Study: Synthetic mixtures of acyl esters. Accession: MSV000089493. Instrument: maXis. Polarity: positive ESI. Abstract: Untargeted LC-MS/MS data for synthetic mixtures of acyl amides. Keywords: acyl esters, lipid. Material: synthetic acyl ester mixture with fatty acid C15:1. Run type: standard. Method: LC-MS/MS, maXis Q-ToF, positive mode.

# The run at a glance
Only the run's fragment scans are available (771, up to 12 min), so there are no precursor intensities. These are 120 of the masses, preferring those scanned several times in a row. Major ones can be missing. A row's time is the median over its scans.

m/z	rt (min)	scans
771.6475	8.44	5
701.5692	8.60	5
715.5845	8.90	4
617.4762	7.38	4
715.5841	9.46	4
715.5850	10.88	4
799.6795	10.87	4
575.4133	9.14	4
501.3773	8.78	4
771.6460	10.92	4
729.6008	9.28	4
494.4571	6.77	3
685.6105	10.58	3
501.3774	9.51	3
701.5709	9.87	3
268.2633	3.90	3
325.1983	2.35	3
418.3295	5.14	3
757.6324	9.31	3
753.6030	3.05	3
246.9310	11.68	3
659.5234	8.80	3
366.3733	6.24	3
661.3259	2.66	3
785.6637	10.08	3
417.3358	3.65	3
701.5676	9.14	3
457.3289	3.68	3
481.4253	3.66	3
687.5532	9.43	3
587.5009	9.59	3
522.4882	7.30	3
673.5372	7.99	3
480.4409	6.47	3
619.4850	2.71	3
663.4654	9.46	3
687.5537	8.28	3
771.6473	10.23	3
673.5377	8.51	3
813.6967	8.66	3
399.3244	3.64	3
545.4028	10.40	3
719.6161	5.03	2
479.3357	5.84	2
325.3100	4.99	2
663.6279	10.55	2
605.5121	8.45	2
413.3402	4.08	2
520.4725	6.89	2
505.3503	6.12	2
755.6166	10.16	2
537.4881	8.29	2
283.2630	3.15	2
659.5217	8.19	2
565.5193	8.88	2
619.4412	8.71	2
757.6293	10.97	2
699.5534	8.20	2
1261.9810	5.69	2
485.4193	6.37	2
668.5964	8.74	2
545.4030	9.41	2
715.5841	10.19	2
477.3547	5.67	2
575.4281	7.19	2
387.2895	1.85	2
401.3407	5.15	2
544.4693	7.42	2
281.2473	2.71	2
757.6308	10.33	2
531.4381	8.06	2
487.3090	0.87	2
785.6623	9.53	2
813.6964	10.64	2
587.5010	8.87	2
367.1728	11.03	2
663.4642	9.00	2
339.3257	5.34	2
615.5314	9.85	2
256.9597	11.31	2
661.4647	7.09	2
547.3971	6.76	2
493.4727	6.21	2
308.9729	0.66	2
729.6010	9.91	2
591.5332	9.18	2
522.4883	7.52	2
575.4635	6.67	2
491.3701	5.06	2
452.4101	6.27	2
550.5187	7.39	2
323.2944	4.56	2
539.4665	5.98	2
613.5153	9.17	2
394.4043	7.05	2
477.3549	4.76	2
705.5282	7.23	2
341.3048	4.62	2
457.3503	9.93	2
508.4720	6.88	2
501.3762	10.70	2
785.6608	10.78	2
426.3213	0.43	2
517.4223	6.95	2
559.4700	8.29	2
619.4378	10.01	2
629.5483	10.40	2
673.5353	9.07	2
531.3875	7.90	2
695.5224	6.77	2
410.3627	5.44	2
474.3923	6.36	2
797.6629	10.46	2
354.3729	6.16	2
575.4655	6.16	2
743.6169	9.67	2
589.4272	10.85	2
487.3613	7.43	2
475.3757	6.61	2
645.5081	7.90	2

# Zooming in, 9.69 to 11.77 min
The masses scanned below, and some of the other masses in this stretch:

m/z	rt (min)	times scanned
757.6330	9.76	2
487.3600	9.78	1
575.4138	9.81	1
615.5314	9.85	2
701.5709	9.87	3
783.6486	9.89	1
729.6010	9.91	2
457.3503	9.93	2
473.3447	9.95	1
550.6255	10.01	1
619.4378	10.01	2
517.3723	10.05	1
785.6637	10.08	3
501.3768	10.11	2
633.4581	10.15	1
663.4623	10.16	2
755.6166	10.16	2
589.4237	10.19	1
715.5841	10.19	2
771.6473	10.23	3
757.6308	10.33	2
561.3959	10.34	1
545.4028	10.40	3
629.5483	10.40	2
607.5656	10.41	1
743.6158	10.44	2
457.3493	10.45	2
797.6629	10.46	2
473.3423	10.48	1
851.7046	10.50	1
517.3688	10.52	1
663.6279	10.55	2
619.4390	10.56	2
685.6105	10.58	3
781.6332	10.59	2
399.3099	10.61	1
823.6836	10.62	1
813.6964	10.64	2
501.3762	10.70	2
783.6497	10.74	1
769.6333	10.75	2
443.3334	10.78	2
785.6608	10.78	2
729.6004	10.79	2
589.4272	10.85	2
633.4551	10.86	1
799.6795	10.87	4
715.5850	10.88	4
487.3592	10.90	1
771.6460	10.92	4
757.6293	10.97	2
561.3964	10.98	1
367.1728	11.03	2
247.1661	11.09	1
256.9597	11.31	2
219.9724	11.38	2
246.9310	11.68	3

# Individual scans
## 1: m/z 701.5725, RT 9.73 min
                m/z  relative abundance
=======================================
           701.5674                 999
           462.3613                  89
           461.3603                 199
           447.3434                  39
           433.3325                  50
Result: Tentative composition C44H77O6+. A better scan would help confirm this. (p = 0.80).
Assigned peaks:
  461.3603 C29H49O4+
  701.5674 C44H77O6+ (precursor)

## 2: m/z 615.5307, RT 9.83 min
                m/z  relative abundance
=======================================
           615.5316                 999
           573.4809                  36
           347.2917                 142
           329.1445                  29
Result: Tentatively 12-[(Z)-icos-11-enoyl]oxyoctadecanoic acid, CCCCCCCCC=CCCCCCCCCCC(=O)OC(CCCCCC)CCCCCCCCCCC(=O)O or a related isomer (C38H72O4, [M+Na]+). Another ion of the same compound would help confirm this. (p = 0.62).
Assigned peaks:
  347.2917 C21H40NaO2+
  615.5316 C38H72NaO4+ (precursor)

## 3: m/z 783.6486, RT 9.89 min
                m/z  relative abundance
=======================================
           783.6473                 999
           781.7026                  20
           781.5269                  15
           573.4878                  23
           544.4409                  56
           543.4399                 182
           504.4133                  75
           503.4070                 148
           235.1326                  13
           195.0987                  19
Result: Tentative composition C50H87O6+. (p = 0.61). Class: Glycerolipids.
Assigned peaks:
  235.1326 C14H19O3+
  503.4070 C32H55O4+
  543.4399 C35H59O4+
  783.6473 C50H87O6+ (precursor)

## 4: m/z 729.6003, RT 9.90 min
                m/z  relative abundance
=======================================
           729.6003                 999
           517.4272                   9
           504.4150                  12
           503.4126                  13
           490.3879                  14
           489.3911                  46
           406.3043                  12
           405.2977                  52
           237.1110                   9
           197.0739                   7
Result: Ion C44H82NaO6+, likely [M+Na]+ of C44H82O6; structure open. A better scan would help confirm this. (p = 0.77).
Assigned peaks:
  237.1110 C13H17O4+
  405.2977 C25H41O4+
  489.3911 C31H53O4+
  504.4150 C32H56O4+•
  729.6003 C44H82NaO6+ (precursor)

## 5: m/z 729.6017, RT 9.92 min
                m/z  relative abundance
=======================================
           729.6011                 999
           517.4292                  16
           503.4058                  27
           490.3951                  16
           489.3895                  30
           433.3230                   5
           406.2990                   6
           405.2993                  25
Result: Tentative composition C44H82NaO6+. A better scan would help confirm this. (p = 0.68).
Assigned peaks:
  405.2993 C25H41O4+
  489.3895 C29H54NaO4+
  729.6011 C44H82NaO6+ (precursor)

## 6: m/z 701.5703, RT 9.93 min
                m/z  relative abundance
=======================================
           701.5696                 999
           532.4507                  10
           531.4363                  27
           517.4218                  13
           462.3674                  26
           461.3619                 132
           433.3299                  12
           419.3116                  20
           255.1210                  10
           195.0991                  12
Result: Tentative composition C42H78NaO6+. A better scan would help confirm this. (p = 0.67).
Assigned peaks:
  195.0991 C9H16NaO3+
  255.1210 C13H19O5+
  419.3116 C24H44NaO4+
  433.3299 C27H45O4+
  461.3619 C29H49O4+
  531.4363 C32H60NaO4+
  701.5696 C42H78NaO6+ (precursor)

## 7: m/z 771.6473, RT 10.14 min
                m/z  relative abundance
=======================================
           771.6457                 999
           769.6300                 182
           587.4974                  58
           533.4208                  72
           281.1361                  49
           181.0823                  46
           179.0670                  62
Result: Tentative composition C47H88NaO6+. A better scan would help confirm this.

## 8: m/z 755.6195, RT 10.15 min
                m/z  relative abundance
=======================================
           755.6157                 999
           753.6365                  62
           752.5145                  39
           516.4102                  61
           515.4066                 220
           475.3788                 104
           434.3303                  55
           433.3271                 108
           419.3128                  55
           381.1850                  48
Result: Ion C48H83O6+, likely [M+H]+ of C48H82O6; structure open.

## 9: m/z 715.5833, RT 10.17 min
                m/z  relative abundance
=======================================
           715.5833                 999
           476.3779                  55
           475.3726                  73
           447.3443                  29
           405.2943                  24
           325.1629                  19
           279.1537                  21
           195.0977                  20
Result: Tentative composition C43H80NaO6+.
Assigned peaks:
  195.0977 C9H16NaO3+
  447.3443 C28H47O4+
  475.3726 C28H52NaO4+
  715.5833 C43H80NaO6+ (precursor)

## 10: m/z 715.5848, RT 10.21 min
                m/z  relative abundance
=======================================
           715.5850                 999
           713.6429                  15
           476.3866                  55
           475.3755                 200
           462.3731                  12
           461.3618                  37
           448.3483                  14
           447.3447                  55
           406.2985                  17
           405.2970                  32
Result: Tentative composition C43H80NaO6+.
Assigned peaks:
  447.3447 C28H47O4+
  461.3618 C29H49O4+
  475.3755 C30H51O4+
  715.5850 C43H80NaO6+ (precursor)

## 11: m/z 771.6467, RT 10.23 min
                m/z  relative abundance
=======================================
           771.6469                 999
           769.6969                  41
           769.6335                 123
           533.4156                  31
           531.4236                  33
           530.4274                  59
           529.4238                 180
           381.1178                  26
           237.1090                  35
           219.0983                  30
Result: Tentative composition C47H88NaO6+. A better scan would help confirm this.

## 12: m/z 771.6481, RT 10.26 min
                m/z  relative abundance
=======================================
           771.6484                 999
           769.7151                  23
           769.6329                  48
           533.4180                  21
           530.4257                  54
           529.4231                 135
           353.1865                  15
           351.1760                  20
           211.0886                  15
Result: Tentative composition C47H88NaO6+. A better scan would help confirm this.

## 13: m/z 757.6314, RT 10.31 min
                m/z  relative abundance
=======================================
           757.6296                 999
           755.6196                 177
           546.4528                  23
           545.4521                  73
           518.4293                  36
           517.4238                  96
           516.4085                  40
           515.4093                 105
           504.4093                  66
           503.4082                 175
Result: Tentative composition C46H86NaO6+. A better scan would help confirm this.

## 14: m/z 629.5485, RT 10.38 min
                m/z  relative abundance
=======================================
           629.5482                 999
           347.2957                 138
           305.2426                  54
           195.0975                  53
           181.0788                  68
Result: Tentative composition C39H74NaO4+. Another ion of the same compound would help confirm this.

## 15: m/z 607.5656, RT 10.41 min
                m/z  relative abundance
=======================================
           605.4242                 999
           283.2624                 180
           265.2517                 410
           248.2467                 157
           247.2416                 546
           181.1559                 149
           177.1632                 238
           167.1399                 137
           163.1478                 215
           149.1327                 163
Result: Ion formula C39H75O4+; adduct and structure open. (p = 0.91). Class: Fatty Acyls. A better scan would help confirm this.
Assigned peaks:
  149.1327 C11H17+
  163.1478 C12H19+
  177.1632 C13H21+
  247.2416 C18H31+
  265.2517 C18H33O+
  283.2624 C18H35O2+

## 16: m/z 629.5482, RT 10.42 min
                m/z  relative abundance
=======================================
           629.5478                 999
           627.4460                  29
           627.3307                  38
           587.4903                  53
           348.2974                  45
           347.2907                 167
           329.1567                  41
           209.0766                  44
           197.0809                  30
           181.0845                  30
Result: Tentative composition C39H74NaO4+. Another ion of the same compound would help confirm this. (p = 0.72).
Assigned peaks:
  181.0845 C10H13O3+
  209.0766 C9H14NaO4+
  347.2907 C21H40NaO2+
  629.5478 C39H74NaO4+ (precursor)

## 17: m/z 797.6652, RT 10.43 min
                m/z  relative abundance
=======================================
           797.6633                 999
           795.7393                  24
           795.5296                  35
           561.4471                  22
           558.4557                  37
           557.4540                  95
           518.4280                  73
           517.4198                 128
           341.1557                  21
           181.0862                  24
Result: Tentative composition C51H89O6+.

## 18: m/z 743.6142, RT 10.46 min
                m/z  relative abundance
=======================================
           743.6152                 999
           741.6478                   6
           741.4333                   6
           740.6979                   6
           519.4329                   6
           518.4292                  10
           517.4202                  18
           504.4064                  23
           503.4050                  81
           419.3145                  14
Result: Tentative composition C45H84NaO6+.
Assigned peaks:
  419.3145 C26H43O4+
  503.4050 C30H56NaO4+
  517.4202 C31H58NaO4+
  743.6152 C45H84NaO6+ (precursor)

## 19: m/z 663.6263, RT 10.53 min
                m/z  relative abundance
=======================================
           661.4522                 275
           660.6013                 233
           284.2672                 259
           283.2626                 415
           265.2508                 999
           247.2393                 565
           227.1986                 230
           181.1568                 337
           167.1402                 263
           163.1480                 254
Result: Ion formula C43H83O4+; adduct and structure open.

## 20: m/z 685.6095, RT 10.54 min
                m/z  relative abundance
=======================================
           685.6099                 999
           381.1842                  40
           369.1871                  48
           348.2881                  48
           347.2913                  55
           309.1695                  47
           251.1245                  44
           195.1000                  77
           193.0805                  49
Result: Ion formula C43H82NaO4+; adduct and structure open. Another ion of the same compound would help confirm this.

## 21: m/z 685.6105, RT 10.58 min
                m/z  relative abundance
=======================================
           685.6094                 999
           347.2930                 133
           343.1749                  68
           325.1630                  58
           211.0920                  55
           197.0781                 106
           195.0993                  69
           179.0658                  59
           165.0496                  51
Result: Tentatively 2-hydroxy docosanoic acid-C23:1, CCCCCCCCC=CCCCCCCCCCCCCC(=O)OC(CCCCCCCCCCCCCCCCCC)C(=O)O or a related isomer (C43H82O4, [M+Na]+). Another ion of the same compound would help confirm this. (p = 0.70).
Assigned peaks:
  195.0993 C9H16NaO3+
  197.0781 C8H14NaO4+
  347.2930 C23H39O2+
  685.6094 C43H82NaO4+ (precursor)

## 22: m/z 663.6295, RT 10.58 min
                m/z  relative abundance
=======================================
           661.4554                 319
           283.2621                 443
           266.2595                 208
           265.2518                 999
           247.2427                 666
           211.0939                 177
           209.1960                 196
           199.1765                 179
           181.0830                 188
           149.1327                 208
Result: Appears at about the same time as scan 21, and together they fit one molecule, C43H82O4, as [M+Na]+ there and [M+H]+ here. That would make the ion C43H83O4+.

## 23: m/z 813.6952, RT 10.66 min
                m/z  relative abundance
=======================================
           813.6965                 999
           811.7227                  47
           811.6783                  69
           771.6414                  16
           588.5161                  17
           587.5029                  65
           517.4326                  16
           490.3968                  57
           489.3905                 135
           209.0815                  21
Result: Tentative composition C52H93O6+. A better scan would help confirm this.

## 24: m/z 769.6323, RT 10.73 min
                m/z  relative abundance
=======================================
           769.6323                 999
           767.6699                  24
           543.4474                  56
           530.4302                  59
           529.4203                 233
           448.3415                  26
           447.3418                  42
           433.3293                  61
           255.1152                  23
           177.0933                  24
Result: Tentative composition C49H85O6+. A better scan would help confirm this.

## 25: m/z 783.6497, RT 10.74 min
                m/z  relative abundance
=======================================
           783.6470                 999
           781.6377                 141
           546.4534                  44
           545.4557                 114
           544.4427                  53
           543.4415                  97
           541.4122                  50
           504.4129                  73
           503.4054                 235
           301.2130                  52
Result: Tentative composition C50H87O6+.

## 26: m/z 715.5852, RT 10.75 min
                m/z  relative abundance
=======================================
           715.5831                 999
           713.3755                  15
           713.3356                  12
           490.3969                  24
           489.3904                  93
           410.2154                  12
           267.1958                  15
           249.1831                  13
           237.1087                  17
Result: Tentative composition C43H80NaO6+.
Assigned peaks:
  237.1087 C11H18NaO4+
  249.1831 C16H25O2+
  715.5831 C43H80NaO6+ (precursor)

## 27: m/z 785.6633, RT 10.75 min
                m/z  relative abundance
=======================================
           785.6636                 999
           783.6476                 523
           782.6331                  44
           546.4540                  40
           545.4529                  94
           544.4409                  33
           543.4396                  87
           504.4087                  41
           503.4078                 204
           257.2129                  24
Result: Ion formula C48H90NaO6+; adduct and structure open.

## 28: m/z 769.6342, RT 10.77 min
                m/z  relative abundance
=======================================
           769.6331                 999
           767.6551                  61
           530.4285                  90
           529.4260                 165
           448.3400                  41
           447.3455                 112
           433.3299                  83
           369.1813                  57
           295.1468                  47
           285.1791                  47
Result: Tentative composition C49H85O6+.

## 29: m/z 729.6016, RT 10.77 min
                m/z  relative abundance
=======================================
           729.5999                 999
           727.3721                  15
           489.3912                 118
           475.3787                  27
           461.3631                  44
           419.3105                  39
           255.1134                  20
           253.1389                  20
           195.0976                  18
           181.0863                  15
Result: Tentative composition C46H81O6+. A better scan would help confirm this.

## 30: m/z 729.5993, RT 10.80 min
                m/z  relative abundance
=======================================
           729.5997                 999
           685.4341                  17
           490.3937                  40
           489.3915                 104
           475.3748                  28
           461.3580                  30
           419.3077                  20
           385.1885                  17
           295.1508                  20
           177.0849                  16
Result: Ion C44H82NaO6+, likely [M+Na]+ of C44H82O6; structure open. A better scan would help confirm this. (p = 0.71).
Assigned peaks:
  295.1508 C14H24NaO5+
  461.3580 C27H50NaO4+
  489.3915 C31H53O4+
  729.5997 C44H82NaO6+ (precursor)

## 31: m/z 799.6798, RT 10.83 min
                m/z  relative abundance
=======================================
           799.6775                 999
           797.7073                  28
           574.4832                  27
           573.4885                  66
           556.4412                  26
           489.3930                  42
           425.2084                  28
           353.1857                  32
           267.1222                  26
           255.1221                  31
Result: Tentative composition C51H91O6+.

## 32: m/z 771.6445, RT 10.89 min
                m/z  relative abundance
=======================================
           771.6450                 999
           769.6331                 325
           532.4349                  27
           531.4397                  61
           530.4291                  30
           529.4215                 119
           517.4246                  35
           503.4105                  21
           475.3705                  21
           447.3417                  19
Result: Tentative composition C47H88NaO6+. A better scan would help confirm this.

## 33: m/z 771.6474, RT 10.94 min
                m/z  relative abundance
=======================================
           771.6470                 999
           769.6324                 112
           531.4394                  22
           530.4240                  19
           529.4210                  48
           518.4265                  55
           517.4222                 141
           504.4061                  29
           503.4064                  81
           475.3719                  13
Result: Tentative composition C47H88NaO6+.
Assigned peaks:
  529.4210 C32H58NaO4+
  531.4394 C34H59O4+
  771.6470 C47H88NaO6+ (precursor)

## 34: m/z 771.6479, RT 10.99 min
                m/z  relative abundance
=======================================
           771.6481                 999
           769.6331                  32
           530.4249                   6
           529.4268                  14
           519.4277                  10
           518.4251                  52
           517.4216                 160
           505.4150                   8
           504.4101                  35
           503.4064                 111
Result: Tentative composition C47H88NaO6+.

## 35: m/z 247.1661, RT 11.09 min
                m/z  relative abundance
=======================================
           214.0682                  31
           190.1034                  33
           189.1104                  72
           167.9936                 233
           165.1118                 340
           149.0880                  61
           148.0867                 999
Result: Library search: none. No confident formula. Fragments with one fitting formula: 165.1118 C7H17O4+, 148.0867 C8H10N3+.

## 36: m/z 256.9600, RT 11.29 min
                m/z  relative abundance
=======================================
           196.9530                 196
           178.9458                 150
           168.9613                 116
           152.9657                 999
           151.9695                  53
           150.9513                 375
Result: Likely inorganic or metal-containing ion. (p = 0.80)

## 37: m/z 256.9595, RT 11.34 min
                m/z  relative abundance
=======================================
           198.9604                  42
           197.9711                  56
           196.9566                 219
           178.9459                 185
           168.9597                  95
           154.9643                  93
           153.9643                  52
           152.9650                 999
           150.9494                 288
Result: Likely inorganic or metal-containing ion. (p = 0.80)

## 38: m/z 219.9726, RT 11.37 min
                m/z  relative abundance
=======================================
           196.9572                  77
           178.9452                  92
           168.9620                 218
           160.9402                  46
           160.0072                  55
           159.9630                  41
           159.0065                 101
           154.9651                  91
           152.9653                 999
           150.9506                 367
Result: Likely inorganic or metal-containing ion. (p = 0.80)

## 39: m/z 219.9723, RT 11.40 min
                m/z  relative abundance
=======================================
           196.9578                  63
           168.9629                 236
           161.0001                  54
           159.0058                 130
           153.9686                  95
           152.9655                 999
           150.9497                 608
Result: Likely inorganic or metal-containing ion. (p = 0.80)

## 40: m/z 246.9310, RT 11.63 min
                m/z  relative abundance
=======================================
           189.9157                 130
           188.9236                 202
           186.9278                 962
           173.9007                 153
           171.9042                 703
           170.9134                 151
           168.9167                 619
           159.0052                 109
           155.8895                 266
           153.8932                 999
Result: Likely inorganic or metal-containing ion. (p = 0.80)

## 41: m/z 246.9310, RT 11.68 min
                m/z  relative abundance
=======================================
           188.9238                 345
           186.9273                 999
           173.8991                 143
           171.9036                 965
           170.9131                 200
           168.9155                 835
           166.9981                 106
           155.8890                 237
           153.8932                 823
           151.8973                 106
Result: Likely inorganic or metal-containing ion. (p = 0.80)

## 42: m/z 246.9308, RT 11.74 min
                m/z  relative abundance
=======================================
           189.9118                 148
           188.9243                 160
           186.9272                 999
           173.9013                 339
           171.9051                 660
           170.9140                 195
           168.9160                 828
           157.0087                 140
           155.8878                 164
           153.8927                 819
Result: Likely inorganic or metal-containing ion. (p = 0.80)

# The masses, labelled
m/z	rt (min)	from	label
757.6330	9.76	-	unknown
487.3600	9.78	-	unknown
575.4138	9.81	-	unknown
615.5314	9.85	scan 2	tentatively 12-[(Z)-icos-11-enoyl]oxyoctadecanoic acid or an isomer, C38H72O4 [M+Na]+
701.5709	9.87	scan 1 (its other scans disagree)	tentatively C44H77O6+
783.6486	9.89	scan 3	tentatively C50H87O6+
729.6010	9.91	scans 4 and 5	probably C44H82O6 [M+Na]+
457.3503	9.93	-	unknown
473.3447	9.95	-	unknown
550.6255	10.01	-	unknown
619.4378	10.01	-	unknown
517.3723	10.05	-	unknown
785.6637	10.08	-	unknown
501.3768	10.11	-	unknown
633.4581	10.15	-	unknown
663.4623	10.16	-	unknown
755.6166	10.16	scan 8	probably C48H82O6 [M+H]+
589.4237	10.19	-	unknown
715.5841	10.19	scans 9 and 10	tentatively C43H80NaO6+
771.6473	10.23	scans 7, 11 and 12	tentatively C47H88NaO6+
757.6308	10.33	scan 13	tentatively C46H86NaO6+
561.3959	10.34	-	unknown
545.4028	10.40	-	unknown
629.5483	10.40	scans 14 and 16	tentatively C39H74NaO4+
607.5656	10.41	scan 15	probably C39H75O4+
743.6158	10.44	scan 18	tentatively C45H84NaO6+
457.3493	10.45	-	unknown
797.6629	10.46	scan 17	tentatively C51H89O6+
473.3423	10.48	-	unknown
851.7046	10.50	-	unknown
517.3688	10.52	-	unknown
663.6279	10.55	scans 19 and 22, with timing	probably [M+H]+ of the molecule that gives 685.6105 (tentatively 2-hydroxy docosanoic acid-C23:1 or an isomer)
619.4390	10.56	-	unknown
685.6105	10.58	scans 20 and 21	tentatively 2-hydroxy docosanoic acid-C23:1 or an isomer, C43H82O4 [M+Na]+
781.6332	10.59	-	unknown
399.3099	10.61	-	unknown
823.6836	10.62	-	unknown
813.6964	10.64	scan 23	tentatively C52H93O6+
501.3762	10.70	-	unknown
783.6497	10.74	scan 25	tentatively C50H87O6+
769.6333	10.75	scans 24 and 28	tentatively C49H85O6+
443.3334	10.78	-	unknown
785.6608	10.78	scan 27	probably C48H90NaO6+
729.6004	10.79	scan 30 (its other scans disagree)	probably C44H82O6 [M+Na]+
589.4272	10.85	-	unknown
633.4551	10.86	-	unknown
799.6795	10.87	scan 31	tentatively C51H91O6+
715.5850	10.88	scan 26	tentatively C43H80NaO6+
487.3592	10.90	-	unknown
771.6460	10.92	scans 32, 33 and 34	tentatively C47H88NaO6+
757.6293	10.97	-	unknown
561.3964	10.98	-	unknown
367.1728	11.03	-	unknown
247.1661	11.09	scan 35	unknown
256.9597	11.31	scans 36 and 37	probably an inorganic or metal-containing ion
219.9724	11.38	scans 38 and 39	probably an inorganic or metal-containing ion
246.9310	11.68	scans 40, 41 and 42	probably an inorganic or metal-containing ion

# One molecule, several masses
- At 10.58 min, 2 masses probably come from one molecule, tentatively 2-hydroxy docosanoic acid-C23:1 or an isomer (C43H82O4): 685.6105 [M+Na]+ and 663.6279 [M+H]+.